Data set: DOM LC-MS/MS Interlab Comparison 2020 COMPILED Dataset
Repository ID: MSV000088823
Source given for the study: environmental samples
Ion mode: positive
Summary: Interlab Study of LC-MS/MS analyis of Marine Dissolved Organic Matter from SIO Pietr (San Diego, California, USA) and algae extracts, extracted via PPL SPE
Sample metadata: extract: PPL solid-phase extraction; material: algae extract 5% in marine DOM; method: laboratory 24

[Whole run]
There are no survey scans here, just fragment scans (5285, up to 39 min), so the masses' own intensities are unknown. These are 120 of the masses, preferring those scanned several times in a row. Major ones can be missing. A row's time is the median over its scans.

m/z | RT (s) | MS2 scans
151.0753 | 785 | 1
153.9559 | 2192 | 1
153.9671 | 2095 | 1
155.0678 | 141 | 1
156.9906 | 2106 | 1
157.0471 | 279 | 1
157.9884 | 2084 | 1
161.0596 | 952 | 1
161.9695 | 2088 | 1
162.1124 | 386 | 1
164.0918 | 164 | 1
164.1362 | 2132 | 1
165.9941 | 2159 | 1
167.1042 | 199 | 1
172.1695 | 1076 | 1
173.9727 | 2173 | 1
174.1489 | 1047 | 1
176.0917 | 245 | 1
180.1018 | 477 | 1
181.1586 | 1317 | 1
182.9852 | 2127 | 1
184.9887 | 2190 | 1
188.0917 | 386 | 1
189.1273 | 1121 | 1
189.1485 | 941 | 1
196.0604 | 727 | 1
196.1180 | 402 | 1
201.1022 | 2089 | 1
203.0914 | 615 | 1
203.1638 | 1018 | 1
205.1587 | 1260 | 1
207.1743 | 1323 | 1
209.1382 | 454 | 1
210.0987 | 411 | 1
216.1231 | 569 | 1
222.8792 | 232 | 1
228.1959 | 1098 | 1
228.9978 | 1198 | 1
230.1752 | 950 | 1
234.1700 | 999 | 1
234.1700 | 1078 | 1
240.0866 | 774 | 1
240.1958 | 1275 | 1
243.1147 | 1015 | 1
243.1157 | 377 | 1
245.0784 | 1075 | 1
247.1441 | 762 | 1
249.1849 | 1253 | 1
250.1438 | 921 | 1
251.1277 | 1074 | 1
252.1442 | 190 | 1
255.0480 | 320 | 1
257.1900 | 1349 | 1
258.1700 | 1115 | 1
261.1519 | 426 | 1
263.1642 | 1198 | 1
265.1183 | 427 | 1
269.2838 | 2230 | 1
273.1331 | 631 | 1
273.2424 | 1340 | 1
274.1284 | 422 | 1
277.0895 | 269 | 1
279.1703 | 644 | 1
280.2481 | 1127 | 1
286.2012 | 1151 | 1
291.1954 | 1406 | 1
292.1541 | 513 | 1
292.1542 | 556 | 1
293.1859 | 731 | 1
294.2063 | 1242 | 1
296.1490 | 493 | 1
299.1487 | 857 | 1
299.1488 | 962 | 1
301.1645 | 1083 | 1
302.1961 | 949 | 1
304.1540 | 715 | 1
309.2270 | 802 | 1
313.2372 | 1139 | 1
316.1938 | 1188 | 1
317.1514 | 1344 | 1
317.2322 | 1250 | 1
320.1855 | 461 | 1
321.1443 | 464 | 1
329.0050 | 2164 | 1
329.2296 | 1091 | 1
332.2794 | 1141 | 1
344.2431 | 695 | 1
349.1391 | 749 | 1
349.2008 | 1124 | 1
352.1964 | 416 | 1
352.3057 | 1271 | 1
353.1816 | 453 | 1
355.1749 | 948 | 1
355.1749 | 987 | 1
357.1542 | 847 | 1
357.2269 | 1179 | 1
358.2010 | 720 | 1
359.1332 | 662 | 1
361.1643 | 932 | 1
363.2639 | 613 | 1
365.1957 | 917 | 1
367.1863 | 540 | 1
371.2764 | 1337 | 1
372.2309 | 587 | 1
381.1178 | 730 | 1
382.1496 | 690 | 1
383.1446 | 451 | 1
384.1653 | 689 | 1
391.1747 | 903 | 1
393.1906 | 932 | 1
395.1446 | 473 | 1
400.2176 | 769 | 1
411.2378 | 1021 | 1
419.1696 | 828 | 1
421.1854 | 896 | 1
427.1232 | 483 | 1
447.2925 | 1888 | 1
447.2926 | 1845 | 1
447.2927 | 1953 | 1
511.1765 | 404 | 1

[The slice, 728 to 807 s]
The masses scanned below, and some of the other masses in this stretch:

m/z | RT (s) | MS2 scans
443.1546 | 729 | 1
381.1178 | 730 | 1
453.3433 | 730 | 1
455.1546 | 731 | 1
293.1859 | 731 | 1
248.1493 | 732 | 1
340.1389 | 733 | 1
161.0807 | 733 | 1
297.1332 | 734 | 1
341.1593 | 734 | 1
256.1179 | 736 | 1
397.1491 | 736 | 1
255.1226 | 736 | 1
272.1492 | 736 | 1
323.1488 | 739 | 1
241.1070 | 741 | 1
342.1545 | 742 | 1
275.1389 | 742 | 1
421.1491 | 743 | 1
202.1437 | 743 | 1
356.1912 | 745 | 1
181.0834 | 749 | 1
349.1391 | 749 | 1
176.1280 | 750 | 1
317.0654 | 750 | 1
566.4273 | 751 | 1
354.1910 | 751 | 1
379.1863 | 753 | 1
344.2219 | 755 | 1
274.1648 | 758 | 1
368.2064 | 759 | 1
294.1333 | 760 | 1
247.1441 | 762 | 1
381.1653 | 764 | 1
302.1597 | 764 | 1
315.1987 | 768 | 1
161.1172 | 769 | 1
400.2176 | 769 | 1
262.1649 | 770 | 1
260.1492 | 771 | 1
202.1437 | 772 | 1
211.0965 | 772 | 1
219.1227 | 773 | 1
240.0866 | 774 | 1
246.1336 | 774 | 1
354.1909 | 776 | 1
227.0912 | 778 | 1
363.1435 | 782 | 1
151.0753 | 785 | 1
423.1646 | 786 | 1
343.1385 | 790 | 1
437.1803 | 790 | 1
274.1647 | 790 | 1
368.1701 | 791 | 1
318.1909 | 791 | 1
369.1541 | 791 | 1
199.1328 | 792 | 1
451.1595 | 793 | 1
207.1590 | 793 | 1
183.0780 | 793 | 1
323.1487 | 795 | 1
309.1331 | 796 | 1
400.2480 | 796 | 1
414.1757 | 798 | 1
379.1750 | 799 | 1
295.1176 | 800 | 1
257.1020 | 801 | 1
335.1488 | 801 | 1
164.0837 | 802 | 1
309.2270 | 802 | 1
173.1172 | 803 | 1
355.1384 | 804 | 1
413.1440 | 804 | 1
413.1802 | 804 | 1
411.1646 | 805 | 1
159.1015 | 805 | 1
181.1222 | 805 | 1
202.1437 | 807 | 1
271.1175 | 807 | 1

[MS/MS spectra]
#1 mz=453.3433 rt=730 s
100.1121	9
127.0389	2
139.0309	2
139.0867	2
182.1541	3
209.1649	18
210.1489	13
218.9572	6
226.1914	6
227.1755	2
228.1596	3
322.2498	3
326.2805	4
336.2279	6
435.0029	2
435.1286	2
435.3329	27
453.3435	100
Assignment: Composition C24H45N4O4+; not identified further. (p = 0.98). Class: Lactams.
Peak formulas, by exact mass: 100.1121: C6H14N+; 127.0389: C6H7O3+; 139.0867: C7H11N2O+; 182.1541: C11H20NO+; 209.1649: C12H21N2O+; 210.1489: C12H20NO2+; 226.1914: C12H24N3O+; 227.1755: C12H23N2O2+; 228.1596: C12H22NO3+; 322.2498: C18H32N3O2+; 326.2805: C18H36N3O2+; 336.2279: C18H30N3O3+; 435.3329: C24H43N4O3+ (H2O lost); 453.3435: C24H45N4O4+ precursor

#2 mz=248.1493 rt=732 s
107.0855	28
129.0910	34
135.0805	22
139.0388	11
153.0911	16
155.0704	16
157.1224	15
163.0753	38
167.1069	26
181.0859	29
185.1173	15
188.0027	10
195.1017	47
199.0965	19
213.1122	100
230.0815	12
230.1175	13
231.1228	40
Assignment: Likely formula C11H18O5 ([M+NH4]+, ion C11H22NO5+). (p = 0.97).
Peak formulas, by exact mass: 107.0855: C8H11+; 129.0910: C7H13O2+; 135.0805: C9H11O+; 153.0911: C9H13O2+; 155.0704: C8H11O3+; 157.1224: C9H17O2+ (C2H5NO3 lost); 163.0753: C10H11O2+; 167.1069: C10H15O2+; 181.0859: C10H13O3+; 185.1173: C10H17O3+ (CH5NO2 lost); 195.1017: C11H15O3+ (2 H2O + NH3 lost); 199.0965: C10H15O4+; 213.1122: C11H17O4+ (H2O + NH3 lost); 231.1228: C11H19O5+ (NH3 lost)

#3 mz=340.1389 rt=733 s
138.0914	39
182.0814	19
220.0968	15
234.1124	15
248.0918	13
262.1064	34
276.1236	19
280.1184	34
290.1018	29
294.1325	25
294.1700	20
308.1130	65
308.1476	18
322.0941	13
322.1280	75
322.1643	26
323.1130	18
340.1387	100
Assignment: Likely formula C16H21NO7 ([M+H]+, ion C16H22NO7+). (p = 0.84).
Peak formulas, by exact mass: 138.0914: C8H12NO+; 182.0814: C9H12NO3+; 220.0968: C12H14NO3+; 234.1124: C13H16NO3+; 248.0918: C13H14NO4+ (C3H8O3 lost); 276.1236: C15H18NO4+ (CH2O2 + H2O lost); 280.1184: C14H18NO5+ (C2H4O2 lost); 290.1018: C15H16NO5+; 308.1130: C15H18NO6+ (CH4O lost); 322.1280: C16H20NO6+ (H2O lost); 323.1130: C16H19O7+ (NH3 lost); 340.1387: C16H22NO7+ precursor

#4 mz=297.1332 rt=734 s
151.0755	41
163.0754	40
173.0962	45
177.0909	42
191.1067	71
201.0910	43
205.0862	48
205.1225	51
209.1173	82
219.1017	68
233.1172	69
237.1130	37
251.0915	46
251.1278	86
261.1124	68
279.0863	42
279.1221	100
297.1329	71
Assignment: Likely formula C15H20O6 ([M+H]+, ion C15H21O6+). (p = 0.93).
Peak formulas, by exact mass: 151.0755: C9H11O2+; 163.0754: C10H11O2+; 173.0962: C12H13O+; 177.0909: C11H13O2+; 191.1067: C12H15O2+; 201.0910: C13H13O2+; 205.0862: C12H13O3+ (C3H8O3 lost); 205.1225: C13H17O2+ (C2H4O4 lost); 209.1173: C12H17O3+ (C3H4O3 lost); 219.1017: C13H15O3+ (C2H6O3 lost); 233.1172: C14H17O3+ (CH2O2 + H2O lost); 237.1130: C13H17O4+ (C2H4O2 lost); 251.0915: C13H15O5+ (C2H6O lost); 251.1278: C14H19O4+ (CH2O2 lost); 261.1124: C15H17O4+ (2 H2O lost); 279.1221: C15H19O5+ (H2O lost); 297.1329: C15H21O6+ precursor

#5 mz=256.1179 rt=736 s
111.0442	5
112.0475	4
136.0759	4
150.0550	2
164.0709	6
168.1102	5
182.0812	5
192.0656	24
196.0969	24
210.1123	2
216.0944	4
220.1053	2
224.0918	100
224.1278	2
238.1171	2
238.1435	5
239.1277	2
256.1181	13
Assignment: Likely formula C12H17NO5 ([M+H]+, ion C12H18NO5+). (p = 0.93).
Peak formulas, by exact mass: 111.0442: C6H7O2+; 164.0709: C9H10NO2+ (C3H8O3 lost); 182.0812: C9H12NO3+ (C3H6O2 lost); 192.0656: C10H10NO3+; 196.0969: C10H14NO3+ (C2H4O2 lost); 224.0918: C11H14NO4+ (CH4O lost); 256.1181: C12H18NO5+ precursor
Structure candidates for C12H17NO5 [M+H]+, most likely first: COC(=O)CCC1(C)C=C(CC(=O)OC)NC1=O (8%); COC(=O)C=C1CNC(=O)C1(C)CCC(=O)OC (6%); COC(=O)CCC1C(=O)NC2(C)OC(=O)CC12C (4%); other (82%)

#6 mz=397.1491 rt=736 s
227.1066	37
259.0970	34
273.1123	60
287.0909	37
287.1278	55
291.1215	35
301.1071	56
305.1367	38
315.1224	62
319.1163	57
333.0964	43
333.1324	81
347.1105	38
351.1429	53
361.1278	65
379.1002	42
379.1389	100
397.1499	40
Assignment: Likely formula C19H24O9 ([M+H]+, ion C19H25O9+). (p = 0.95).
Peak formulas, by exact mass: 227.1066: C15H15O2+; 259.0970: C15H15O4+; 273.1123: C16H17O4+; 287.0909: C16H15O5+; 287.1278: C17H19O4+; 301.1071: C17H17O5+; 315.1224: C18H19O5+; 333.0964: C17H17O7+; 361.1278: C19H21O7+ (2 H2O lost); 379.1389: C19H23O8+ (H2O lost); 397.1499: C19H25O9+ precursor

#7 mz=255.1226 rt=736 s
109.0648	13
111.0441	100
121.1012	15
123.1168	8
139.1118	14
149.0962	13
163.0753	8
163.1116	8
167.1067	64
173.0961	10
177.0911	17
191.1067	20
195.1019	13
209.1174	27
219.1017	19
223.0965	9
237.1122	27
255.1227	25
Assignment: Composition C13H19O5+; not identified further. (p = 0.99).
Peak formulas, by exact mass: 109.0648: C7H9O+; 111.0441: C6H7O2+; 121.1012: C9H13+; 123.1168: C9H15+; 139.1118: C9H15O+; 149.0962: C10H13O+; 163.0753: C10H11O2+ (C3H8O3 lost); 163.1116: C11H15O+ (C2H4O4 lost); 167.1067: C10H15O2+ (C3H4O3 lost); 173.0961: C12H13O+; 177.0911: C11H13O2+ (C2H6O3 lost); 191.1067: C12H15O2+ (CH2O2 + H2O lost); 195.1019: C11H15O3+ (C2H4O2 lost); 209.1174: C12H17O3+ (CH2O2 lost); 219.1017: C13H15O3+ (2 H2O lost); 223.0965: C12H15O4+ (CH4O lost); 237.1122: C13H17O4+ (H2O lost); 255.1227: C13H19O5+ precursor

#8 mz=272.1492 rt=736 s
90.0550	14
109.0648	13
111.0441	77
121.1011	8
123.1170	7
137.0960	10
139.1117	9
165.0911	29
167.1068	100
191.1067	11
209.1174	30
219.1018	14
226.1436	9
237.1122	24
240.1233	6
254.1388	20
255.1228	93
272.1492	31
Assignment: Composition C13H22NO5+; not identified further. (p = 1.00).
Peak formulas, by exact mass: 109.0648: C7H9O+; 111.0441: C6H7O2+; 121.1011: C9H13+; 123.1170: C9H15+; 137.0960: C9H13O+; 139.1117: C9H15O+; 165.0911: C10H13O2+; 167.1068: C10H15O2+; 191.1067: C12H15O2+; 209.1174: C12H17O3+ (CH5NO2 lost); 219.1018: C13H15O3+ (2 H2O + NH3 lost); 226.1436: C12H20NO3+ (CH2O2 lost); 237.1122: C13H17O4+ (H2O + NH3 lost); 240.1233: C12H18NO4+ (CH4O lost); 254.1388: C13H20NO4+ (H2O lost); 255.1228: C13H19O5+ (NH3 lost); 272.1492: C13H22NO5+ precursor

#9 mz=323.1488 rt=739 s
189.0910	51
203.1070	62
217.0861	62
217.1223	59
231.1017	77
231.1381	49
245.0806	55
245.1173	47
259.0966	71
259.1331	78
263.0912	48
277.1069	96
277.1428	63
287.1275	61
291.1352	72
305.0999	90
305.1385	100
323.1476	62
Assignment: Composition C17H23O6+; not identified further. (p = 1.00).
Peak formulas, by exact mass: 189.0910: C12H13O2+; 203.1070: C13H15O2+; 217.0861: C13H13O3+; 217.1223: C14H17O2+; 231.1017: C14H15O3+ (C3H8O3 lost); 231.1381: C15H19O2+ (C2H4O4 lost); 245.0806: C14H13O4+; 245.1173: C15H17O3+ (C2H6O3 lost); 259.0966: C15H15O4+; 259.1331: C16H19O3+ (CH2O2 + H2O lost); 263.0912: C14H15O5+ (C3H8O lost); 277.1069: C15H17O5+ (C2H6O lost); 277.1428: C16H21O4+ (CH2O2 lost); 287.1275: C17H19O4+ (2 H2O lost); 305.1385: C17H21O5+ (H2O lost); 323.1476: C17H23O6+ precursor

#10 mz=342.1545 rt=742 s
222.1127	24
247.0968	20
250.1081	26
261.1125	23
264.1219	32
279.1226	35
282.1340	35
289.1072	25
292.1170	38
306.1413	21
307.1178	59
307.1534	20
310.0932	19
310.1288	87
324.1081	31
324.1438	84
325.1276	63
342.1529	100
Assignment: Composition C16H24NO7+; not identified further. (p = 0.99).
Peak formulas, by exact mass: 222.1127: C12H16NO3+; 247.0968: C14H15O4+; 250.1081: C13H16NO4+ (C3H8O3 lost); 261.1125: C15H17O4+; 279.1226: C15H19O5+ (CH5NO2 lost); 282.1340: C14H20NO5+ (C2H4O2 lost); 289.1072: C16H17O5+ (2 H2O + NH3 lost); 307.1178: C16H19O6+ (H2O + NH3 lost); 310.1288: C15H20NO6+ (CH4O lost); 324.1438: C16H22NO6+ (H2O lost); 325.1276: C16H21O7+ (NH3 lost); 342.1529: C16H24NO7+ precursor

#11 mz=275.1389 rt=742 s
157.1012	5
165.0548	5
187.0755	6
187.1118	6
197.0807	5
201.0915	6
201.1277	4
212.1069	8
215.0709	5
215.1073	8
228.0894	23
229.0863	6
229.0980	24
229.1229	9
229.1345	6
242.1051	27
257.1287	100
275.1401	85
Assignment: Likely formula C15H18N2O3 ([M+H]+, ion C15H19N2O3+). (p = 0.85).
Peak formulas, by exact mass: 157.1012: C12H13+; 165.0548: C9H9O3+; 187.0755: C12H11O2+ (C3H8N2O lost); 187.1118: C13H15O+ (C2H4N2O2 lost); 201.0915: C13H13O2+ (C2H6N2O lost); 201.1277: C14H17O+ (CH2N2O2 lost); 212.1069: C14H14NO+ (CH5NO2 lost); 215.0709: C13H11O3+ (C2H8N2 lost); 215.1073: C14H15O2+ (CH4N2O lost); 228.0894: C13H12N2O2+•; 229.0863: C14H13O3+ (CH6N2 lost); 229.0980: C13H13N2O2+ (C2H6O lost); 229.1345: C14H17N2O+ (CH2O2 lost); 242.1051: C14H14N2O2+•; 257.1287: C15H17N2O2+ (H2O lost); 275.1401: C15H19N2O3+ precursor

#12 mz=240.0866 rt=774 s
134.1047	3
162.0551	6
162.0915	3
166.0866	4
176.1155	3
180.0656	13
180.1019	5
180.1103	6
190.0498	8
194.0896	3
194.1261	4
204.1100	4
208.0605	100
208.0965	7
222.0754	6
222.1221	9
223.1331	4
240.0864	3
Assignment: Likely formula C11H13NO5 ([M+H]+, ion C11H14NO5+). (p = 0.90).
Peak formulas, by exact mass: 162.0551: C9H8NO2+ (C2H6O3 lost); 180.0656: C9H10NO3+ (C2H4O2 lost); 190.0498: C10H8NO3+; 208.0605: C10H10NO4+ (CH4O lost); 222.0754: C11H12NO4+ (H2O lost); 240.0864: C11H14NO5+ precursor

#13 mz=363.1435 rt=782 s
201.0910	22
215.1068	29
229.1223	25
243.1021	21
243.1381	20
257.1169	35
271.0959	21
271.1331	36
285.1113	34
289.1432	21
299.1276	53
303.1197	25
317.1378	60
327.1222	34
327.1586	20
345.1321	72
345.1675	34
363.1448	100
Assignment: Likely formula C19H22O7 ([M+H]+, ion C19H23O7+). (p = 0.90).
Peak formulas, by exact mass: 201.0910: C13H13O2+; 215.1068: C14H15O2+; 229.1223: C15H17O2+; 243.1021: C15H15O3+; 243.1381: C16H19O2+; 257.1169: C16H17O3+; 271.0959: C16H15O4+ (C3H8O3 lost); 271.1331: C17H19O3+ (C2H4O4 lost); 285.1113: C17H17O4+ (C2H6O3 lost); 289.1432: C17H21O4+ (C2H2O3 lost); 299.1276: C18H19O4+ (CH2O2 + H2O lost); 317.1378: C18H21O5+ (CH2O2 lost); 327.1222: C19H19O5+ (2 H2O lost); 363.1448: C19H23O7+ precursor

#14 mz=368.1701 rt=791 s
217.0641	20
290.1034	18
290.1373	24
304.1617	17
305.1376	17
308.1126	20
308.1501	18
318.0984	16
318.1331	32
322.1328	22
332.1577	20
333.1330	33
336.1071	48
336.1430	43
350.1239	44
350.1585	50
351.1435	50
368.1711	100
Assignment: Composition C18H26NO7+; not identified further.

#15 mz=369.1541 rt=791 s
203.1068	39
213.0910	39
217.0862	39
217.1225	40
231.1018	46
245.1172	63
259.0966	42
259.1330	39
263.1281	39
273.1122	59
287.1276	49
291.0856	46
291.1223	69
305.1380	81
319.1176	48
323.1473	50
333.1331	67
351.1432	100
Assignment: Likely formula C18H24O8 ([M+H]+, ion C18H25O8+). (p = 0.90).
Peak formulas, by exact mass: 203.1068: C13H15O2+; 217.0862: C13H13O3+; 217.1225: C14H17O2+; 231.1018: C14H15O3+; 245.1172: C15H17O3+; 259.0966: C15H15O4+; 259.1330: C16H19O3+; 263.1281: C15H19O4+; 273.1122: C16H17O4+; 287.1276: C17H19O4+; 291.0856: C15H15O6+; 291.1223: C16H19O5+ (C2H6O3 lost); 305.1380: C17H21O5+ (CH2O2 + H2O lost); 319.1176: C17H19O6+; 333.1331: C18H21O6+ (2 H2O lost); 351.1432: C18H23O7+ (H2O lost)

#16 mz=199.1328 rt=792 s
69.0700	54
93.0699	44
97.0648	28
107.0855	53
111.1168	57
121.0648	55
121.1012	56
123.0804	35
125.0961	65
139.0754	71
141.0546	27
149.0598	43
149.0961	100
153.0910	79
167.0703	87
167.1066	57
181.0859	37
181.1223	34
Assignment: Composition C11H19O3+; not identified further. (p = 1.00).
Peak formulas, by exact mass: 69.0700: C5H9+; 93.0699: C7H9+; 97.0648: C6H9O+; 107.0855: C8H11+ (C3H8O3 lost); 111.1168: C8H15+ (C3H4O3 lost); 121.0648: C8H9O+; 121.1012: C9H13+ (C2H6O3 lost); 123.0804: C8H11O+ (C3H8O2 lost); 125.0961: C8H13O+ (C3H6O2 lost); 139.0754: C8H11O2+ (C3H8O lost); 141.0546: C7H9O3+ (C4H10 lost); 149.0961: C10H13O+; 153.0910: C9H13O2+ (C2H6O lost); 167.1066: C10H15O2+ (CH4O lost); 181.1223: C11H17O2+ (H2O lost)

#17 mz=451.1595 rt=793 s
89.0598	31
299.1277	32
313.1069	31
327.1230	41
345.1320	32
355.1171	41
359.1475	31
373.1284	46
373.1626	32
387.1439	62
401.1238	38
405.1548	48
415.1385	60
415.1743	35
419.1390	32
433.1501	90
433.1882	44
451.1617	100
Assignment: Likely formula C22H26O10 ([M+H]+, ion C22H27O10+). (p = 0.83).
Peak formulas, by exact mass: 89.0598: C4H9O2+; 299.1277: C18H19O4+; 313.1069: C18H17O5+; 327.1230: C19H19O5+; 355.1171: C20H19O6+; 373.1284: C20H21O7+ (C2H6O3 lost); 387.1439: C21H23O7+ (CH2O2 + H2O lost); 401.1238: C21H21O8+; 405.1548: C21H25O8+ (CH2O2 lost); 415.1385: C22H23O8+ (2 H2O lost); 433.1501: C22H25O9+ (H2O lost); 451.1617: C22H27O10+ precursor

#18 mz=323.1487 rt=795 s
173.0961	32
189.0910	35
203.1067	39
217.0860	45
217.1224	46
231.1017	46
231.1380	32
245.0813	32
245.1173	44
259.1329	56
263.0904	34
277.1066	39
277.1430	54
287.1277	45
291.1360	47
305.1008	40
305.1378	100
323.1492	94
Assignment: Likely formula C17H22O6 ([M+H]+, ion C17H23O6+). (p = 0.87).
Peak formulas, by exact mass: 173.0961: C12H13O+; 189.0910: C12H13O2+; 203.1067: C13H15O2+; 217.0860: C13H13O3+; 217.1224: C14H17O2+; 231.1017: C14H15O3+ (C3H8O3 lost); 231.1380: C15H19O2+ (C2H4O4 lost); 245.0813: C14H13O4+; 245.1173: C15H17O3+ (C2H6O3 lost); 259.1329: C16H19O3+ (CH2O2 + H2O lost); 277.1066: C15H17O5+ (C2H6O lost); 277.1430: C16H21O4+ (CH2O2 lost); 287.1277: C17H19O4+ (2 H2O lost); 305.1378: C17H21O5+ (H2O lost); 323.1492: C17H23O6+ precursor

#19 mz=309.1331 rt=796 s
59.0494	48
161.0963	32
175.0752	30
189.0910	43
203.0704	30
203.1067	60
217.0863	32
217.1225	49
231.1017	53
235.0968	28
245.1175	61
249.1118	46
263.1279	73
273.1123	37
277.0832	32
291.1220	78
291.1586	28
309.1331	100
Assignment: Composition C16H21O6+; not identified further. (p = 1.00).
Peak formulas, by exact mass: 59.0494: C3H7O+; 161.0963: C11H13O+; 175.0752: C11H11O2+; 189.0910: C12H13O2+; 203.0704: C12H11O3+; 203.1067: C13H15O2+; 217.0863: C13H13O3+ (C3H8O3 lost); 217.1225: C14H17O2+ (C2H4O4 lost); 231.1017: C14H15O3+ (C2H6O3 lost); 235.0968: C13H15O4+ (C3H6O2 lost); 245.1175: C15H17O3+ (CH2O2 + H2O lost); 249.1118: C14H17O4+ (C2H4O2 lost); 263.1279: C15H19O4+ (CH2O2 lost); 273.1123: C16H17O4+ (2 H2O lost); 291.1220: C16H19O5+ (H2O lost); 309.1331: C16H21O6+ precursor

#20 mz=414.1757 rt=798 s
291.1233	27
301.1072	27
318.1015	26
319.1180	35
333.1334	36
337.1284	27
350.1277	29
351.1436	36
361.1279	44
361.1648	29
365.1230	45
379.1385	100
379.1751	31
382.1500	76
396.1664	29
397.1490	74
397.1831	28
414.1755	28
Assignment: Best ion formula, uncertain: C19H28NO9+. This scan alone may not settle the call. (p = 0.71).
Peak formulas, by exact mass: 291.1233: C16H19O5+; 301.1072: C17H17O5+; 319.1180: C17H19O6+; 333.1334: C18H21O6+; 337.1284: C17H21O7+ (C2H7NO2 lost); 351.1436: C18H23O7+ (CH5NO2 lost); 361.1279: C19H21O7+ (2 H2O + NH3 lost); 365.1230: C18H21O8+; 379.1385: C19H23O8+ (H2O + NH3 lost); 382.1500: C18H24NO8+ (CH4O lost); 396.1664: C19H26NO8+ (H2O lost); 397.1490: C19H25O9+ (NH3 lost); 414.1755: C19H28NO9+ precursor

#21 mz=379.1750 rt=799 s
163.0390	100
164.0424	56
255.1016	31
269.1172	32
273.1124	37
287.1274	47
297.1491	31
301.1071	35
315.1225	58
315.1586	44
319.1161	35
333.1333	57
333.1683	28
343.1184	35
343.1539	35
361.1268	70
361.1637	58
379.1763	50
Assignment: Composition C20H27O7+; not identified further. (p = 0.99).
Peak formulas, by exact mass: 163.0390: C9H7O3+; 269.1172: C17H17O3+; 273.1124: C16H17O4+; 287.1274: C17H19O4+ (C3H8O3 lost); 297.1491: C19H21O3+; 301.1071: C17H17O5+; 315.1225: C18H19O5+; 315.1586: C19H23O4+ (CH2O2 + H2O lost); 333.1333: C18H21O6+ (C2H6O lost); 343.1539: C20H23O5+ (2 H2O lost); 361.1637: C20H25O6+ (H2O lost); 379.1763: C20H27O7+ precursor

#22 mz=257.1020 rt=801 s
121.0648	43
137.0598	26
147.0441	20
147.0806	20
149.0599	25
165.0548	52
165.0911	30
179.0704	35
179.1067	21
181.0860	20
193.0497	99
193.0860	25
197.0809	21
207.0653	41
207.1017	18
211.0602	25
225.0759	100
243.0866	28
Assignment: Likely formula C12H16O6 ([M+H]+, ion C12H17O6+). (p = 0.98).
Peak formulas, by exact mass: 121.0648: C8H9O+; 137.0598: C8H9O2+; 147.0441: C9H7O2+; 147.0806: C10H11O+; 149.0599: C9H9O2+; 165.0548: C9H9O3+ (C3H8O3 lost); 165.0911: C10H13O2+ (C2H4O4 lost); 179.0704: C10H11O3+ (C2H6O3 lost); 179.1067: C11H15O2+ (CH2O4 lost); 181.0860: C10H13O3+ (C2H4O3 lost); 193.0497: C10H9O4+; 193.0860: C11H13O3+ (CH2O2 + H2O lost); 197.0809: C10H13O4+ (C2H4O2 lost); 207.0653: C11H11O4+; 211.0602: C10H11O5+ (C2H6O lost); 225.0759: C11H13O5+ (CH4O lost); 243.0866: C11H15O6+ (CH2 lost)

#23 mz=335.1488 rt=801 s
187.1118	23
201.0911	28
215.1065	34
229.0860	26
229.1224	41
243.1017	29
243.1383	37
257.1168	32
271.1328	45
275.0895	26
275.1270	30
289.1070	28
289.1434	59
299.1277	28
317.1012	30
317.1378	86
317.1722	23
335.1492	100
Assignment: Composition C18H23O6+; not identified further. (p = 1.00).
Peak formulas, by exact mass: 187.1118: C13H15O+; 201.0911: C13H13O2+; 215.1065: C14H15O2+; 229.0860: C14H13O3+; 229.1224: C15H17O2+; 243.1017: C15H15O3+ (C3H8O3 lost); 243.1383: C16H19O2+ (C2H4O4 lost); 257.1168: C16H17O3+ (C2H6O3 lost); 271.1328: C17H19O3+ (CH2O2 + H2O lost); 275.1270: C16H19O4+ (C2H4O2 lost); 289.1070: C16H17O5+ (C2H6O lost); 289.1434: C17H21O4+ (CH2O2 lost); 299.1277: C18H19O4+ (2 H2O lost); 317.1378: C18H21O5+ (H2O lost); 335.1492: C18H23O6+ precursor

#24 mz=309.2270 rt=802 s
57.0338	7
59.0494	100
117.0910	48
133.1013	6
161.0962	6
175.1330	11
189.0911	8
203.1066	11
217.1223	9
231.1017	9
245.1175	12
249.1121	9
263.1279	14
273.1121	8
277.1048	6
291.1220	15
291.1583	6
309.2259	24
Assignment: [M+H]+ of C15H32O6; probably PPG (5), CC(O)COC(C)COC(C)COC(C)COC(C)CO or a near isomer. (p = 0.75). Class: Organooxygen compounds.
Peak formulas, by exact mass: 57.0338: C3H5O+; 59.0494: C3H7O+; 117.0910: C6H13O2+; 133.1013: C10H13+; 161.0962: C11H13O+; 175.1330: C9H19O3+; 309.2259: C15H33O6+ precursor
Structure candidates for C15H32O6 [M+H]+, most likely first: PPG (5), CC(O)COC(C)COC(C)COC(C)COC(C)CO (42%); other (58%)

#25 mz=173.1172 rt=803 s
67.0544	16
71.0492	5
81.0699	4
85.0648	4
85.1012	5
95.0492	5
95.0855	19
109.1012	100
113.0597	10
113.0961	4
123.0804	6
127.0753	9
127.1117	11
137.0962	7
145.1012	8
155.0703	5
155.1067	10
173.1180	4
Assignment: Level 3: related to FA 9:2, with +H2O (+18.0106 Da). That gives C9H17O3+. Treat the relationship as a lead only.
Peak formulas, by exact mass: 67.0544: C5H7+; 71.0492: C4H7O+; 81.0699: C6H9+ (C3H8O3 lost); 85.0648: C5H9O+ (C4H8O2 lost); 95.0492: C6H7O+; 95.0855: C7H11+ (C2H6O3 lost); 109.1012: C8H13+ (CH2O2 + H2O lost); 113.0597: C6H9O2+ (C3H8O lost); 113.0961: C7H13O+ (C2H4O2 lost); 127.0753: C7H11O2+ (C2H6O lost); 127.1117: C8H15O+ (CH2O2 lost); 137.0962: C9H13O+ (2 H2O lost); 155.1067: C9H15O2+ (H2O lost); 173.1180: C9H17O3+ precursor

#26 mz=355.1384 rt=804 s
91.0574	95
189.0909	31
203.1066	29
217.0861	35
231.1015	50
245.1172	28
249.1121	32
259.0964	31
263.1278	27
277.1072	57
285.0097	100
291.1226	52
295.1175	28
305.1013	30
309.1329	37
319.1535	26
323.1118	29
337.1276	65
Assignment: Likely formula C17H22O8 ([M+H]+, ion C17H23O8+). (p = 0.97).
Peak formulas, by exact mass: 189.0909: C12H13O2+; 203.1066: C13H15O2+; 217.0861: C13H13O3+; 231.1015: C14H15O3+; 245.1172: C15H17O3+; 249.1121: C14H17O4+; 259.0964: C15H15O4+; 263.1278: C15H19O4+ (C2H4O4 lost); 277.1072: C15H17O5+ (C2H6O3 lost); 291.1226: C16H19O5+ (CH2O2 + H2O lost); 295.1175: C15H19O6+ (C2H4O2 lost); 305.1013: C16H17O6+; 309.1329: C16H21O6+ (CH2O2 lost); 323.1118: C16H19O7+ (CH4O lost); 337.1276: C17H21O7+ (H2O lost)

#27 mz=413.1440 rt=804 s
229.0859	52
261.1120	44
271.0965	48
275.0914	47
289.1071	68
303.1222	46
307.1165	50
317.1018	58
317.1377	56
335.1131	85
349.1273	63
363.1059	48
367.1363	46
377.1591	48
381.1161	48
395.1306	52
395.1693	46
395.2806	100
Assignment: Likely formula C19H24O10 ([M+H]+, ion C19H25O10+). (p = 0.89).
Peak formulas, by exact mass: 229.0859: C14H13O3+; 261.1120: C15H17O4+; 271.0965: C16H15O4+; 275.0914: C15H15O5+; 289.1071: C16H17O5+; 303.1222: C17H19O5+; 317.1018: C17H17O6+; 317.1377: C18H21O5+ (CH4O5 lost); 335.1131: C17H19O7+ (C2H6O3 lost)

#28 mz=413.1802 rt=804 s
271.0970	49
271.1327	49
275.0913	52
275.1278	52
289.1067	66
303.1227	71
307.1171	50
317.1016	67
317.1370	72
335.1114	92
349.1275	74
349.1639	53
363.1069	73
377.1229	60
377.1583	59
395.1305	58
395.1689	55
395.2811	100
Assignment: Likely formula C20H28O9 ([M+H]+, ion C20H29O9+).

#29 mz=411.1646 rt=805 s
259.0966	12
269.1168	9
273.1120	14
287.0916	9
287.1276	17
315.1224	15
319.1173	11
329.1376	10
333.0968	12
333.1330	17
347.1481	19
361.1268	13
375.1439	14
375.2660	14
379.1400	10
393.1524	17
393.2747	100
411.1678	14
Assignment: Likely formula C20H26O9 ([M+H]+, ion C20H27O9+).

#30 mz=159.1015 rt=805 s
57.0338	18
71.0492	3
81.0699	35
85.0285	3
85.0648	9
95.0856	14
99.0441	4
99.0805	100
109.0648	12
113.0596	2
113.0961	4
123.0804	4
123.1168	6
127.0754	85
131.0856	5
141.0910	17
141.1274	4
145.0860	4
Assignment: Composition C8H15O3+; not identified further. (p = 1.00).
Peak formulas, by exact mass: 57.0338: C3H5O+; 81.0699: C6H9+ (C2H6O3 lost); 85.0648: C5H9O+ (C3H6O2 lost); 95.0856: C7H11+ (CH2O2 + H2O lost); 99.0805: C6H11O+ (C2H4O2 lost); 109.0648: C7H9O+; 113.0961: C7H13O+ (CH2O2 lost); 127.0754: C7H11O2+ (CH4O lost); 141.0910: C8H13O2+ (H2O lost)

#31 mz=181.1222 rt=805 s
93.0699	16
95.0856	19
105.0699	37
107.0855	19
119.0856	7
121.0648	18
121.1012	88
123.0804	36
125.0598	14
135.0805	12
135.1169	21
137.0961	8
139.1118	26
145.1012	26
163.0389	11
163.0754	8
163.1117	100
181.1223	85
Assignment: Composition C11H17O2+; not identified further. (p = 1.00).
Peak formulas, by exact mass: 93.0699: C7H9+ (C4H8O2 lost); 95.0856: C7H11+ (C4H6O2 lost); 105.0699: C8H9+ (C3H8O2 lost); 107.0855: C8H11+ (C3H6O2 lost); 119.0856: C9H11+ (C2H6O2 lost); 121.0648: C8H9O+ (C3H8O lost); 121.1012: C9H13+ (C2H4O2 lost); 123.0804: C8H11O+ (C3H6O lost); 125.0598: C7H9O2+ (C4H8 lost); 135.0805: C9H11O+ (C2H6O lost); 135.1169: C10H15+ (CH2O2 lost); 137.0961: C9H13O+ (C2H4O lost); 139.1118: C9H15O+ (C2H2O lost); 145.1012: C11H13+ (2 H2O lost); 163.1117: C11H15O+ (H2O lost); 181.1223: C11H17O2+ precursor

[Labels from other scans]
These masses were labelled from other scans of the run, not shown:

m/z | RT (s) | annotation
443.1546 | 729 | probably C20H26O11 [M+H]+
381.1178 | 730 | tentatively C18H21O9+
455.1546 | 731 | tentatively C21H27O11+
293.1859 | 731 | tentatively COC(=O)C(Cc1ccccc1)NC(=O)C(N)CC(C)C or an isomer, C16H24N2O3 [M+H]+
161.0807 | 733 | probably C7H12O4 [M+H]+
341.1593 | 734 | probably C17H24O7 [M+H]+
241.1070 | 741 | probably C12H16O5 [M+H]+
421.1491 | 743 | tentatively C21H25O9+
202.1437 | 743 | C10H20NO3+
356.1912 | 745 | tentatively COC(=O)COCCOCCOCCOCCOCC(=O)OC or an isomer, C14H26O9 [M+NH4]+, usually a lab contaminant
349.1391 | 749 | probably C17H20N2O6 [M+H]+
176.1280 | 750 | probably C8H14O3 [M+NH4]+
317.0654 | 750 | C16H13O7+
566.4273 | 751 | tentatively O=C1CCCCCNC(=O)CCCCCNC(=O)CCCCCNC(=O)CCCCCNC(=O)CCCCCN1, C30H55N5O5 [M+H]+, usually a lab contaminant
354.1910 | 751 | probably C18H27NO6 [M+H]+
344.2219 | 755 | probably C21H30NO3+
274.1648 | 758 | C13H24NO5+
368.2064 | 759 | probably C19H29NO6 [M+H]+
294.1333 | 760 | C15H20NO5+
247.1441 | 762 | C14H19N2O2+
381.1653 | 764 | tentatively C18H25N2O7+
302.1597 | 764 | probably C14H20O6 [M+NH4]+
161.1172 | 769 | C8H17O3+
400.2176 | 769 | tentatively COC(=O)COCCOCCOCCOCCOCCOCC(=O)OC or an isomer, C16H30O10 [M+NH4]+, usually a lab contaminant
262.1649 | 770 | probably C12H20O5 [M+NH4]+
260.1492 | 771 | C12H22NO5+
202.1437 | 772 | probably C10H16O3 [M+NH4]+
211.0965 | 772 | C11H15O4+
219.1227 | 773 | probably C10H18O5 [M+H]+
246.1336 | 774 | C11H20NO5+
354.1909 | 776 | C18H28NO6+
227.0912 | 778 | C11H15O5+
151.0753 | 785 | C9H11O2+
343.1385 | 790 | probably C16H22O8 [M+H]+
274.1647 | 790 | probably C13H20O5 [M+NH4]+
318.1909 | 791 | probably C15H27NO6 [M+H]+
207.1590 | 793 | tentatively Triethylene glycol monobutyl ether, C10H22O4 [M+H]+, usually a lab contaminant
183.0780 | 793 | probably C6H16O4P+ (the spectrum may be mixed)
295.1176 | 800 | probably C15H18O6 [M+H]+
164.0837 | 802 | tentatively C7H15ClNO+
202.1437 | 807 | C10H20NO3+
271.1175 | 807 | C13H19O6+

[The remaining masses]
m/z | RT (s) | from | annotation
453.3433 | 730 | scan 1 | C24H45N4O4+
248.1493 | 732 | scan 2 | probably C11H18O5 [M+NH4]+
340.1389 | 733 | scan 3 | probably C16H21NO7 [M+H]+
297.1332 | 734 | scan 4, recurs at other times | probably C15H20O6 [M+H]+ (perhaps background, or a peak's tail)
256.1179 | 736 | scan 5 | probably C12H17NO5 [M+H]+
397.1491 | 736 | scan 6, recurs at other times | probably C19H24O9 [M+H]+ (perhaps background, or a peak's tail)
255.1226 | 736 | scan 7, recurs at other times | C13H19O5+ (perhaps background, or a peak's tail)
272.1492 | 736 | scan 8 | C13H22NO5+
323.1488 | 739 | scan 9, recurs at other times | C17H23O6+ (perhaps background, or a peak's tail)
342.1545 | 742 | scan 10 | C16H24NO7+
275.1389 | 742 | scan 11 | probably C15H18N2O3 [M+H]+
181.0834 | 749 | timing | probably [M+Na]+ of the molecule that gives 176.1280 (C8H14O3)
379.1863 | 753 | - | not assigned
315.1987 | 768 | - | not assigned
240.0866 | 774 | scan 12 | probably C11H13NO5 [M+H]+
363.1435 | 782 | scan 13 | probably C19H22O7 [M+H]+
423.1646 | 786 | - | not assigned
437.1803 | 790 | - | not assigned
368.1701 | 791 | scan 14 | probably C18H26NO7+
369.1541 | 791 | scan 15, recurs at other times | probably C18H24O8 [M+H]+ (perhaps background, or a peak's tail)
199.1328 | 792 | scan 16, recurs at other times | C11H19O3+ (perhaps background, or a peak's tail)
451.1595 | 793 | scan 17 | probably C22H26O10 [M+H]+
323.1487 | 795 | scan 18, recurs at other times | probably C17H22O6 [M+H]+ (perhaps background, or a peak's tail)
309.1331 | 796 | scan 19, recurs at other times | C16H21O6+ (perhaps background, or a peak's tail)
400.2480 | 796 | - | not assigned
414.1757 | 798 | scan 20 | tentatively C19H28NO9+
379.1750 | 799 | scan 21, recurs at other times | C20H27O7+ (perhaps background, or a peak's tail)
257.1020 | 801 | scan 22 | probably C12H16O6 [M+H]+
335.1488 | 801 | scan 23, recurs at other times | C18H23O6+ (perhaps background, or a peak's tail)
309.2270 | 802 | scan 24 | likely PPG (5) or an isomer, C15H32O6 [M+H]+, usually a lab contaminant
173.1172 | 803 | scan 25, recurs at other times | C9H17O3+ (perhaps background, or a peak's tail)
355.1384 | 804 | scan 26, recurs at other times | probably C17H22O8 [M+H]+ (perhaps background, or a peak's tail)
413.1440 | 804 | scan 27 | probably C19H24O10 [M+H]+
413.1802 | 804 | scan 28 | probably C20H28O9 [M+H]+
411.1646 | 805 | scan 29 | probably C20H26O9 [M+H]+
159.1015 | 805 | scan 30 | C8H15O3+
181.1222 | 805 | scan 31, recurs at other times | C11H17O2+ (perhaps background, or a peak's tail)

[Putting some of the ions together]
- At 750 s, 2 masses probably come from one molecule, C8H14O3: 176.1280 [M+NH4]+ and 181.0834 [M+Na]+.